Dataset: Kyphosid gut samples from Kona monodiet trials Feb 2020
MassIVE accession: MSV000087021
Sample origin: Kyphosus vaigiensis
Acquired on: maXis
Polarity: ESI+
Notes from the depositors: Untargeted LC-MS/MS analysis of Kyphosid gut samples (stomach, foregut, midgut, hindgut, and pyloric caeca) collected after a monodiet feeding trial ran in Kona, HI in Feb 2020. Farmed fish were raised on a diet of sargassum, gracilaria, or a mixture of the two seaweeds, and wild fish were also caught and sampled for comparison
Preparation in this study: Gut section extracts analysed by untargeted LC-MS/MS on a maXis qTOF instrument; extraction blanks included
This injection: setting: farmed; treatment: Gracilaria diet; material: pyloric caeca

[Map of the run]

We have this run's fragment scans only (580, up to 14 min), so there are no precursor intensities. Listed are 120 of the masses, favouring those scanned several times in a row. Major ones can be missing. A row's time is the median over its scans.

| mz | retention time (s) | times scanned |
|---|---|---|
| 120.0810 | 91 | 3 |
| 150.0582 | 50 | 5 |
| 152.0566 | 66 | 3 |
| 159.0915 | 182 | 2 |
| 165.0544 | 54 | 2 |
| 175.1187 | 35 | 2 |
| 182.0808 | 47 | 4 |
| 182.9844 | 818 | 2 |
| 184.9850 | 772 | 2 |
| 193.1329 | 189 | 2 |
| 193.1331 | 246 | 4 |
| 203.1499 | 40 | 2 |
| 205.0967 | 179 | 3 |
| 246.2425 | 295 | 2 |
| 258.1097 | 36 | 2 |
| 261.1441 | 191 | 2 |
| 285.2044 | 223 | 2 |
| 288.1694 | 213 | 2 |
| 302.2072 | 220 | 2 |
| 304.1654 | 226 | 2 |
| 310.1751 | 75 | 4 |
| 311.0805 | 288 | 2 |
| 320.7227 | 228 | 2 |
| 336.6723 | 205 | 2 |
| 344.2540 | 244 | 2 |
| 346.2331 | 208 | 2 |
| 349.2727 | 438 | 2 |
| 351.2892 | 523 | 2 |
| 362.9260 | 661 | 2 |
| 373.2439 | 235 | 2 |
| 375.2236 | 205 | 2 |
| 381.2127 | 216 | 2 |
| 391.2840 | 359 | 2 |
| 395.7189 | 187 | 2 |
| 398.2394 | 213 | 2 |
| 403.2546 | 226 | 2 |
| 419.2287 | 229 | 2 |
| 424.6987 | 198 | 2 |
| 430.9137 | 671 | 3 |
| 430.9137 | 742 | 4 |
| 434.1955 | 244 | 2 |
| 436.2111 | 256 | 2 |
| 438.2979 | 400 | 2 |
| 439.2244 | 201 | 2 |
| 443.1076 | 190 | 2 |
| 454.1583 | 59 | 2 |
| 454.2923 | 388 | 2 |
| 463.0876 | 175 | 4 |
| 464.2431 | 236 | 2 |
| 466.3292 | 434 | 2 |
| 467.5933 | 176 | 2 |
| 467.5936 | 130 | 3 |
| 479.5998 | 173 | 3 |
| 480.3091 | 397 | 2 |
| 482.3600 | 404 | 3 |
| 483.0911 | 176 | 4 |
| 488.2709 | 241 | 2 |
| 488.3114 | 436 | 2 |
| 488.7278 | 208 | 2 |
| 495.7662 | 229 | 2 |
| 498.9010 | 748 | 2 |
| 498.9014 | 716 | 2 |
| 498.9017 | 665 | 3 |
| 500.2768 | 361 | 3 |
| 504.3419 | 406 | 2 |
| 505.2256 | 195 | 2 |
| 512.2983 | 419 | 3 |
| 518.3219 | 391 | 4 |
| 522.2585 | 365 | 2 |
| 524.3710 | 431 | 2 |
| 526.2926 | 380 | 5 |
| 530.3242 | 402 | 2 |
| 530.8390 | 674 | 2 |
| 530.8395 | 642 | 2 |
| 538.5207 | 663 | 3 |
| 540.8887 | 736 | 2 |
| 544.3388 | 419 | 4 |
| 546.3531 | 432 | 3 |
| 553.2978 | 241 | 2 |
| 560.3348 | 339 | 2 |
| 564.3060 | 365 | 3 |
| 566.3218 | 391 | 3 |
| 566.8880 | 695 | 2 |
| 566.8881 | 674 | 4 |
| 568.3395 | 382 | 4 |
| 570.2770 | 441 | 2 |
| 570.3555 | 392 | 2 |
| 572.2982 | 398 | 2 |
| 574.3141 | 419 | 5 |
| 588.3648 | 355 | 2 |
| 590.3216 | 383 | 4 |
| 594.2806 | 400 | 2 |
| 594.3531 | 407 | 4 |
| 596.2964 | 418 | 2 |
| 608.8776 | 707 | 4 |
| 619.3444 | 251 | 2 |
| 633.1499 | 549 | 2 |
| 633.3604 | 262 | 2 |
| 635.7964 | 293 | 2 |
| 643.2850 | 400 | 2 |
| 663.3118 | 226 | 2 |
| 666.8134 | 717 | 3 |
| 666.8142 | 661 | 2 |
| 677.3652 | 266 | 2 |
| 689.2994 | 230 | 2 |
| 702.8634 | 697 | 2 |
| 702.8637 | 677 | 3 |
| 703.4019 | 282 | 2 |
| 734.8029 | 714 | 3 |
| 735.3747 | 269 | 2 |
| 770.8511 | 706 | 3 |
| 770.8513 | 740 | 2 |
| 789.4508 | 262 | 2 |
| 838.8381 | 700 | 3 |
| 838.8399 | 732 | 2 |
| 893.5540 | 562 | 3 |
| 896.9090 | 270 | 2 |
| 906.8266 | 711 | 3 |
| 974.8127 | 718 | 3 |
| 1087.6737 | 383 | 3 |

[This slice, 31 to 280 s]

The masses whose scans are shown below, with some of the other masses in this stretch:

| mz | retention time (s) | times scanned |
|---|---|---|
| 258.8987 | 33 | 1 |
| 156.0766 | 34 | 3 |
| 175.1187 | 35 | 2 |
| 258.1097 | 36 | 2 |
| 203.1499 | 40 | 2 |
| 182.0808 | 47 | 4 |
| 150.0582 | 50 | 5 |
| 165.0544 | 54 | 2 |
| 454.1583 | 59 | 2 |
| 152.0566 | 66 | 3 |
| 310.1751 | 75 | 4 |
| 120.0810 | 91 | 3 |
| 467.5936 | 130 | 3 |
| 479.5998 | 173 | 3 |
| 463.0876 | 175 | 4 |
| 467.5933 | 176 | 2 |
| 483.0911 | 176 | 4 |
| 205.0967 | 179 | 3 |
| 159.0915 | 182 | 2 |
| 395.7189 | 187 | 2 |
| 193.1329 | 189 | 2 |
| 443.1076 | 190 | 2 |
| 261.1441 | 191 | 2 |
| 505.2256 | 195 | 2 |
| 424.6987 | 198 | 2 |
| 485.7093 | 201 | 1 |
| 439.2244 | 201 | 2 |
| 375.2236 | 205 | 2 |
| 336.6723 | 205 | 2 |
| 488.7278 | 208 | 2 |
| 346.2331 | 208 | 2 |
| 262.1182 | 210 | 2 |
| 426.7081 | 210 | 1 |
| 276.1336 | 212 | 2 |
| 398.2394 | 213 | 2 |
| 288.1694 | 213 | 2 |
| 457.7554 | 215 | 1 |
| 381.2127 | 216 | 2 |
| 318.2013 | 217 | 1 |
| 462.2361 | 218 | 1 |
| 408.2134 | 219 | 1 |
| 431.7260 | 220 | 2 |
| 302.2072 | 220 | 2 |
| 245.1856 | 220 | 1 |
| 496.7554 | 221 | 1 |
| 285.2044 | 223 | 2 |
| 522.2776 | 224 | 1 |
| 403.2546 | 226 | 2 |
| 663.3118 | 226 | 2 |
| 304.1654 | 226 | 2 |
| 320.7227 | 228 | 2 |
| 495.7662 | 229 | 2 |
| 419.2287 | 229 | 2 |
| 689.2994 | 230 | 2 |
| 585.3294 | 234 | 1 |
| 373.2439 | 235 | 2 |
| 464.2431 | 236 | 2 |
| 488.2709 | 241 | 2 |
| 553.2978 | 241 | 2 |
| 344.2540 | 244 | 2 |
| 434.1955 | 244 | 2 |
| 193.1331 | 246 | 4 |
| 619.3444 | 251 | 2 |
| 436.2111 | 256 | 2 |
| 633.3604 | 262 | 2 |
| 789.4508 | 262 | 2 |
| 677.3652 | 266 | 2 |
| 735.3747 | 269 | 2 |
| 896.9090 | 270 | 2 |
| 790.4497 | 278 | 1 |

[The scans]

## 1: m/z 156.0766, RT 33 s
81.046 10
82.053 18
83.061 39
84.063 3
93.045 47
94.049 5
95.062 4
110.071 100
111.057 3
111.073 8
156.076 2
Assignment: [M+H]+, C6H9N3O2, NC(Cc1cnc[nH]1)C(=O)O, histidine [level 2]

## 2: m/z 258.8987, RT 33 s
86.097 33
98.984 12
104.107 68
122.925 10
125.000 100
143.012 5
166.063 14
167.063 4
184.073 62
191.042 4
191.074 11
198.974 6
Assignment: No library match. Formula: undetermined.

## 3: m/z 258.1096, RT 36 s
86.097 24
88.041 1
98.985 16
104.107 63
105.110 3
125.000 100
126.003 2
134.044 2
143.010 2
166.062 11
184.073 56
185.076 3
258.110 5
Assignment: [M+H]+ of Glycero-3-phosphocholine (C8H20NO6P); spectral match. C[N+](C)(C)CCOP(=O)([O-])OCC(O)CO

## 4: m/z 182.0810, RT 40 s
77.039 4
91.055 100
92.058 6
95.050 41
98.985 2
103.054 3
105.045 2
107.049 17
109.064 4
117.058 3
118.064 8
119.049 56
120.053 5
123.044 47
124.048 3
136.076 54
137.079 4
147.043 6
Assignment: Putatively Tyrosine (C9H11NO3, [M+H]+): NC(Cc1ccc(O)cc1)C(=O)O

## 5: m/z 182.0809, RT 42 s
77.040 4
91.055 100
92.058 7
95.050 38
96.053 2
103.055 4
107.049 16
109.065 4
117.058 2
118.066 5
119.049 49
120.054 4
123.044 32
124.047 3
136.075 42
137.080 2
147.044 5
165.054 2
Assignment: Peaks explained: 136.075 C8H10NO+, 119.049 C8H7O+, 95.050 C6H7O+, 91.055 C7H7+. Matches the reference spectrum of Tyrosine. Formula C9H11NO3, ion [M+H]+, structure NC(Cc1ccc(O)cc1)C(=O)O.

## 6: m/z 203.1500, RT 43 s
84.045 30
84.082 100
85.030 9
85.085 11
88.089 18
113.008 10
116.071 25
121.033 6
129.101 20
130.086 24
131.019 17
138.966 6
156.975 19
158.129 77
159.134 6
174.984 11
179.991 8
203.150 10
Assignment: Likely formula C8H18N4O2 ([M+H]+, ion C8H19N4O2+). Estimated probability 0.91.

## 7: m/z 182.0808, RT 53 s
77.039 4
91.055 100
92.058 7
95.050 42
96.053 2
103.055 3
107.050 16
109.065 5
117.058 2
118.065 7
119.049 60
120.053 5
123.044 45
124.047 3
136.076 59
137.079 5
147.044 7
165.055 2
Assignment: Level 2: Tyrosine | C9H11NO3 | [M+H]+ | O=C(O)C(N)Cc1ccc(O)cc1

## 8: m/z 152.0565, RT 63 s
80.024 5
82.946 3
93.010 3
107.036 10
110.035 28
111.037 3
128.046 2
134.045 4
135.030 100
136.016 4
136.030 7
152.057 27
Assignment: Composition C5H6N5O+; not identified further. Estimated probability 1.00. Likely class: Imidazopyrimidines.

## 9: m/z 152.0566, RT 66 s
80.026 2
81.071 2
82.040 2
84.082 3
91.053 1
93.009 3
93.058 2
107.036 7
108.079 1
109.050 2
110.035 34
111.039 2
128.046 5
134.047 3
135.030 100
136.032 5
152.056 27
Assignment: Fragments: 135.030 C5H3N4O+, 134.047 C5H4N5+, 110.035 C4H4N3O+, 109.050 C4H5N4+. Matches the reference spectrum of guanine. Formula C5H5N5O, ion [M+H]+, structure c1nc2[nH]c(N)nc(=O)c2[nH]1. The spectrum does not separate it from Isoguanine (Nc1nc(=O)[nH]c2nc[nH]c12).

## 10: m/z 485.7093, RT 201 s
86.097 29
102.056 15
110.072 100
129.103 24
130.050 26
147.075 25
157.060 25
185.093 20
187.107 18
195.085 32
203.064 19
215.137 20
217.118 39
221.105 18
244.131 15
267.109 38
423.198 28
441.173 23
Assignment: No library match. Formula: undetermined. Small ions: 157.060 C6H9N2O3+, 130.050 C5H8NO3+, 129.103 C6H13N2O+, 110.072 C5H8N3+, 86.097 C5H12N+. Often a marker: 110.072 (histidine immonium), 86.097 (leucine or isoleucine immonium); isomers are possible.

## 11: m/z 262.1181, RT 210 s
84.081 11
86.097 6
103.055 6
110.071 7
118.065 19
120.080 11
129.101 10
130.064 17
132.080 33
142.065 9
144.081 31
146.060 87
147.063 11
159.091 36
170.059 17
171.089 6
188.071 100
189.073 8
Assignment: [M+H]+ of C13H15N3O3; probably Glycyl-tryptophan, NCC(=O)NC(Cc1c[nH]c2ccccc12)C(=O)O or a near isomer. Estimated probability 0.71.

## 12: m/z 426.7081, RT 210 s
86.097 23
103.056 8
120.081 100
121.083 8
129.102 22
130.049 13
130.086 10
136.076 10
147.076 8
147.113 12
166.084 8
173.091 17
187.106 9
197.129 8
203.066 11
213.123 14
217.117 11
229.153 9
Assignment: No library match. Formula: undetermined. Small ions: 147.113 C6H15N2O2+, 136.076 C8H10NO+, 129.102 C6H13N2O+, 120.081 C8H10N+, 86.097 C5H12N+. Often a marker: 120.081 (phenylalanine immonium), 86.097 (leucine or isoleucine immonium); isomers are possible.

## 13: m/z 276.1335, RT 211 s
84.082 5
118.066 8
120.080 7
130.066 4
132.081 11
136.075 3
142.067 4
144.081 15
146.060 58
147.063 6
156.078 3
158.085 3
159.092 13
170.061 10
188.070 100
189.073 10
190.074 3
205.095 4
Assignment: [M+H]+ of C14H17N3O3; probably Alanyl-tryptophan, CC(N)C(=O)NC(Cc1c[nH]c2ccccc12)C(=O)O or a near isomer. Estimated probability 0.71.

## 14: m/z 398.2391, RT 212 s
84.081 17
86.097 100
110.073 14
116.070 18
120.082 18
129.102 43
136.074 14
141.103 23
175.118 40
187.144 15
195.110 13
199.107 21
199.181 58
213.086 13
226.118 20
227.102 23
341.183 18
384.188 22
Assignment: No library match. Formula: undetermined. Small ions: 141.103 C7H13N2O+, 129.102 C6H13N2O+, 84.081 C5H10N+. Often a marker: 84.081 (lysine or pipecolate immonium); isomers are possible.

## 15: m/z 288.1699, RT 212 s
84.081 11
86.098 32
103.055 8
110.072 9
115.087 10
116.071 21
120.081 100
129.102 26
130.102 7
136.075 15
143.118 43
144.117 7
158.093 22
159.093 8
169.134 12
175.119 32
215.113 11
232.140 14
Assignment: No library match. Formula: undetermined. Small ions: 143.118 C7H15N2O+, 136.075 C8H10NO+, 120.081 C8H10N+, 116.071 C5H10NO2+, 84.081 C5H10N+. Often a marker: 120.081 (phenylalanine immonium); isomers are possible.

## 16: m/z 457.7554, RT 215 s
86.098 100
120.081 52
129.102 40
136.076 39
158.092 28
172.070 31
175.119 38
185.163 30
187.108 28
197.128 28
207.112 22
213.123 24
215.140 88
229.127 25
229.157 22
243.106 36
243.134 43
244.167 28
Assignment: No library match. Formula: undetermined. Small ions: 158.092 C6H12N3O2+, 136.076 C8H10NO+, 120.081 C8H10N+. Often a marker: 136.076 (tyrosine immonium), 120.081 (phenylalanine immonium); isomers are possible.

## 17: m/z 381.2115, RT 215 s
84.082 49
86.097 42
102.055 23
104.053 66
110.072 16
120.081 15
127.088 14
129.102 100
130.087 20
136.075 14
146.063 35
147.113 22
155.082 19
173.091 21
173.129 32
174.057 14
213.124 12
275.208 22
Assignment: Likely formula C16H30N4O5 ([M+Na]+, ion C16H30N4NaO5+). Another ion of the same compound would help confirm this. Estimated probability 0.70.

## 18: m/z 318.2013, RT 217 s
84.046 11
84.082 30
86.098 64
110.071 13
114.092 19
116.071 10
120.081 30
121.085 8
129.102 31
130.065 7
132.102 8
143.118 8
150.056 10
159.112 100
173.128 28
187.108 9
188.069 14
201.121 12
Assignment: Likely formula C14H27N3O5 ([M+H]+, ion C14H28N3O5+). This scan alone may not settle the call. Estimated probability 0.90.
Possible structures for C14H27N3O5 [M+H]+ (probability):
- Ser-Ile-Val, CCC(C)C(NC(=O)C(N)CO)C(=O)NC(C(=O)O)C(C)C: 0.06
- Ser-Leu-Val, CC(C)CC(NC(=O)C(N)CO)C(=O)NC(C(=O)O)C(C)C: 0.05
- Leu-Ser-Val, CC(C)CC(N)C(=O)NC(CO)C(=O)NC(C(=O)O)C(C)C: 0.03
- not listed: 0.86

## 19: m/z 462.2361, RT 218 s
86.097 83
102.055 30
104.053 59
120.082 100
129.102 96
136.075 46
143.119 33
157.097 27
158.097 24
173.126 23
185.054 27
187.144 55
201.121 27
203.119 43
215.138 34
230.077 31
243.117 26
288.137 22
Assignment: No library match. Formula: undetermined. Small ions: 158.097 C11H12N+, 157.097 C7H13N2O2+, 143.119 C7H15N2O+, 129.102 C6H13N2O+, 102.055 C4H8NO2+.

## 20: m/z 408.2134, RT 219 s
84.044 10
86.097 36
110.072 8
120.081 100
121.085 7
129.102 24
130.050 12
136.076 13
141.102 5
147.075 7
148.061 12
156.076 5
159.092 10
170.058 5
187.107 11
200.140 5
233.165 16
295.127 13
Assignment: Likely formula C20H29N3O6 ([M+H]+, ion C20H30N3O6+). Estimated probability 0.93.
Possible structures for C20H29N3O6 [M+H]+ (probability):
- Ile-Phe-Glu, CCC(C)C(N)C(=O)NC(Cc1ccccc1)C(=O)NC(CCC(=O)O)C(=O)O: 0.17
- Leu-Phe-Glu, CC(C)CC(N)C(=O)NC(Cc1ccccc1)C(=O)NC(CCC(=O)O)C(=O)O: 0.12
- not listed: 0.71

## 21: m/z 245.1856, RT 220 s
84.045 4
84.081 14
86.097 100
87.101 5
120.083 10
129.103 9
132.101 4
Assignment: [M+H]+ of C12H24N2O3; probably H-Ile-Leu-OH, CCC(C)C(N)C(=O)NC(CC(C)C)C(=O)O or a near isomer. Estimated probability 0.79.

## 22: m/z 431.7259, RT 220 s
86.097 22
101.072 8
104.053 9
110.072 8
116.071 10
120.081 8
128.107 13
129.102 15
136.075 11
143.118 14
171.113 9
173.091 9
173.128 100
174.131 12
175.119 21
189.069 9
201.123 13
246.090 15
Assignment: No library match. Formula: undetermined. Small ions: 173.128 C8H17N2O2+, 143.118 C7H15N2O+, 136.075 C8H10NO+, 129.102 C6H13N2O+, 128.107 C7H14NO+.

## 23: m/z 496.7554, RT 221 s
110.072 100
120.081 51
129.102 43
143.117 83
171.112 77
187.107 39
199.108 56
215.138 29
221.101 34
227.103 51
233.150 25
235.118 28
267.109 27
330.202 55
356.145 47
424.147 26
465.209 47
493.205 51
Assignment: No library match. Formula: undetermined. Small ions: 129.102 C6H13N2O+, 120.081 C8H10N+. Often a marker: 120.081 (phenylalanine immonium); isomers are possible.

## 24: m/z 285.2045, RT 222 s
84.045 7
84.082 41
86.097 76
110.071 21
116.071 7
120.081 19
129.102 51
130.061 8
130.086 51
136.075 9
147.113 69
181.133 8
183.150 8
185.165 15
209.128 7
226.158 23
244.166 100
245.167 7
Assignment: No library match. Formula: undetermined. Small ions: 120.081 C8H10N+, 110.071 C5H8N3+, 84.045 C4H6NO+. Often a marker: 120.081 (phenylalanine immonium), 110.071 (histidine immonium); isomers are possible.

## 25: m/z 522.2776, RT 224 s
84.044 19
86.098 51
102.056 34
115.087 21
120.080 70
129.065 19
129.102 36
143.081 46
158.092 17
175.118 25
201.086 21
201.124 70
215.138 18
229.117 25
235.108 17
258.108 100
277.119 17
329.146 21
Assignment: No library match. Formula: undetermined. Small ions: 158.092 C6H12N3O2+, 129.102 C6H13N2O+, 120.080 C8H10N+, 115.087 C5H11N2O+, 84.044 C4H6NO+. Often a marker: 120.080 (phenylalanine immonium), 84.044 (glutamate or glutamine fragment); isomers are possible.

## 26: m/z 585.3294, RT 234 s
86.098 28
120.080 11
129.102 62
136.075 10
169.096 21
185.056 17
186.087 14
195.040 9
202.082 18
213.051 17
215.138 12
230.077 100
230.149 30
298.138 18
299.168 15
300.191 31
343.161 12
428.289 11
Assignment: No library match. Formula: undetermined.

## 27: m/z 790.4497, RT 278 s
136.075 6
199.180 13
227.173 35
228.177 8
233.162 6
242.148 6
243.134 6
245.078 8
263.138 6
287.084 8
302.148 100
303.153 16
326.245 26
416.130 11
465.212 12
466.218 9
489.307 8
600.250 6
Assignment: Peaks explained: 466.218 C22H32N3O8+, 416.130 C17H18N7O6+, 199.180 C11H23N2O+. [M+H]+ of C42H59N7O8; a weak lead is CCC(C)C(NC(=O)C(N)CC(C)C)C(=O)NC(C(=O)NC(Cc1ccc(O)cc1)C(=O)N1CCCC1C(=O)NC(Cc1c[nH]c2ccccc12)C(=O)O)C(C)C or something close to it. Estimated probability 0.51.
Possible structures for C42H59N7O8 [M+H]+ (probability):
- CCC(C)C(NC(=O)C(N)CC(C)C)C(=O)NC(C(=O)NC(Cc1ccc(O)cc1)C(=O)N1CCCC1C(=O)NC(Cc1c[nH]c2ccccc12)C(=O)O)C(C)C: 0.31
- not listed: 0.69

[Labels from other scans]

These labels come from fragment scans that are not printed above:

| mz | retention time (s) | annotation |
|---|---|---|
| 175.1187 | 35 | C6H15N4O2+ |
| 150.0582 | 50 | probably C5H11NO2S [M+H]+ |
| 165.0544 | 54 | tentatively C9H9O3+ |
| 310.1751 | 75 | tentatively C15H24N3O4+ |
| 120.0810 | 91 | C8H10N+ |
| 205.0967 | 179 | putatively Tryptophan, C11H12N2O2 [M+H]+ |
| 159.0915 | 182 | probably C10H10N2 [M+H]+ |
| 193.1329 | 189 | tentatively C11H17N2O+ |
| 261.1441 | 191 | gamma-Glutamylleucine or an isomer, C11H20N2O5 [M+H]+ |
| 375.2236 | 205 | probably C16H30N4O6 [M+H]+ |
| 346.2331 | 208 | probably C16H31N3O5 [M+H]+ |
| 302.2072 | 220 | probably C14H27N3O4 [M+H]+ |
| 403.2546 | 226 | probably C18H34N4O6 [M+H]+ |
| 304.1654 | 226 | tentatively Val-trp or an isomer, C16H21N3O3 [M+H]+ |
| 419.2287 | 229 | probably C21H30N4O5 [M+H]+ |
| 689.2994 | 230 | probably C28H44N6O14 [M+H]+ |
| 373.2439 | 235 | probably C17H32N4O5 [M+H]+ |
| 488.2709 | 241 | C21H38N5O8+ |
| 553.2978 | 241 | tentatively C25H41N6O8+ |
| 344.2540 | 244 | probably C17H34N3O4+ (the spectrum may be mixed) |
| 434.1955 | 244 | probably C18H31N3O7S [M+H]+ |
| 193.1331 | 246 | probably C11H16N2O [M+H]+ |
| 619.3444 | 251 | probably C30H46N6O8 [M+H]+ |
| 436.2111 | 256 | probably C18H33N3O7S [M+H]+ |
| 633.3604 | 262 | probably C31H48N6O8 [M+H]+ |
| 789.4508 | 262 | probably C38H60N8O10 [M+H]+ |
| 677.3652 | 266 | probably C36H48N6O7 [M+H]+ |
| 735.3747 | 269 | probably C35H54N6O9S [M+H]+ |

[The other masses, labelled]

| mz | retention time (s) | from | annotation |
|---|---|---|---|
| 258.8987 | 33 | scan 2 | unknown |
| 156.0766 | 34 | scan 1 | putatively histidine, C6H9N3O2 [M+H]+ |
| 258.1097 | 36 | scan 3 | putatively Glycero-3-phosphocholine, C8H20NO6P [M+H]+ |
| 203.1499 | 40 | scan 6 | probably C8H18N4O2 [M+H]+ |
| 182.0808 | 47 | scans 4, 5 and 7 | putatively Tyrosine, C9H11NO3 [M+H]+ |
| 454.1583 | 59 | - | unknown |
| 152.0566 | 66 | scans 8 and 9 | putatively guanine or an isomer, C5H5N5O [M+H]+ |
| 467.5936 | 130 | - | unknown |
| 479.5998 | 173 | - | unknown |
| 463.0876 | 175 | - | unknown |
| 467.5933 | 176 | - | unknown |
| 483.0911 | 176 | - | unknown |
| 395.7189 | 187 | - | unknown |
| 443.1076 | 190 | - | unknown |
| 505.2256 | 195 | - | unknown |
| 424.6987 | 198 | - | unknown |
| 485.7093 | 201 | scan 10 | unknown |
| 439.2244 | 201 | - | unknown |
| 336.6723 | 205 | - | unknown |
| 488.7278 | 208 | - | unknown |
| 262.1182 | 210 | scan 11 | likely Glycyl-tryptophan or an isomer, C13H15N3O3 [M+H]+ |
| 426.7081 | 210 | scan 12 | unknown |
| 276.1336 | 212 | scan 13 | likely Alanyl-tryptophan or an isomer, C14H17N3O3 [M+H]+ |
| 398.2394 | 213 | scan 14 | unknown |
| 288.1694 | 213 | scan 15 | unknown |
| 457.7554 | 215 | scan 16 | unknown |
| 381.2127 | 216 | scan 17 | probably C16H30N4O5 [M+Na]+ |
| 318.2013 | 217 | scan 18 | probably C14H27N3O5 [M+H]+ |
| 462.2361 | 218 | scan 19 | unknown |
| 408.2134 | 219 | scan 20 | probably C20H29N3O6 [M+H]+ |
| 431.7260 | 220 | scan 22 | unknown |
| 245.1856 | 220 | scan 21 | likely H-Ile-Leu-OH or an isomer, C12H24N2O3 [M+H]+ |
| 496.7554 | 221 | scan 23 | unknown |
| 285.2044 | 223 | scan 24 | unknown |
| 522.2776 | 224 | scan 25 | unknown |
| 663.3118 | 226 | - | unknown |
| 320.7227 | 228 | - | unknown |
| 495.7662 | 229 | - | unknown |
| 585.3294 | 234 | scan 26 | unknown |
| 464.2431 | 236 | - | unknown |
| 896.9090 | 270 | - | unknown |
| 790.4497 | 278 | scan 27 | tentatively CCC(C)C(NC(=O)C(N)CC(C)C)C(=O)NC(C(=O)NC(Cc1ccc(O)cc1)C(=O)N1CCCC1C(=O)NC(Cc1c[nH]c2ccccc12)C(=O)O)C(C)C or an isomer, C42H59N7O8 [M+H]+ |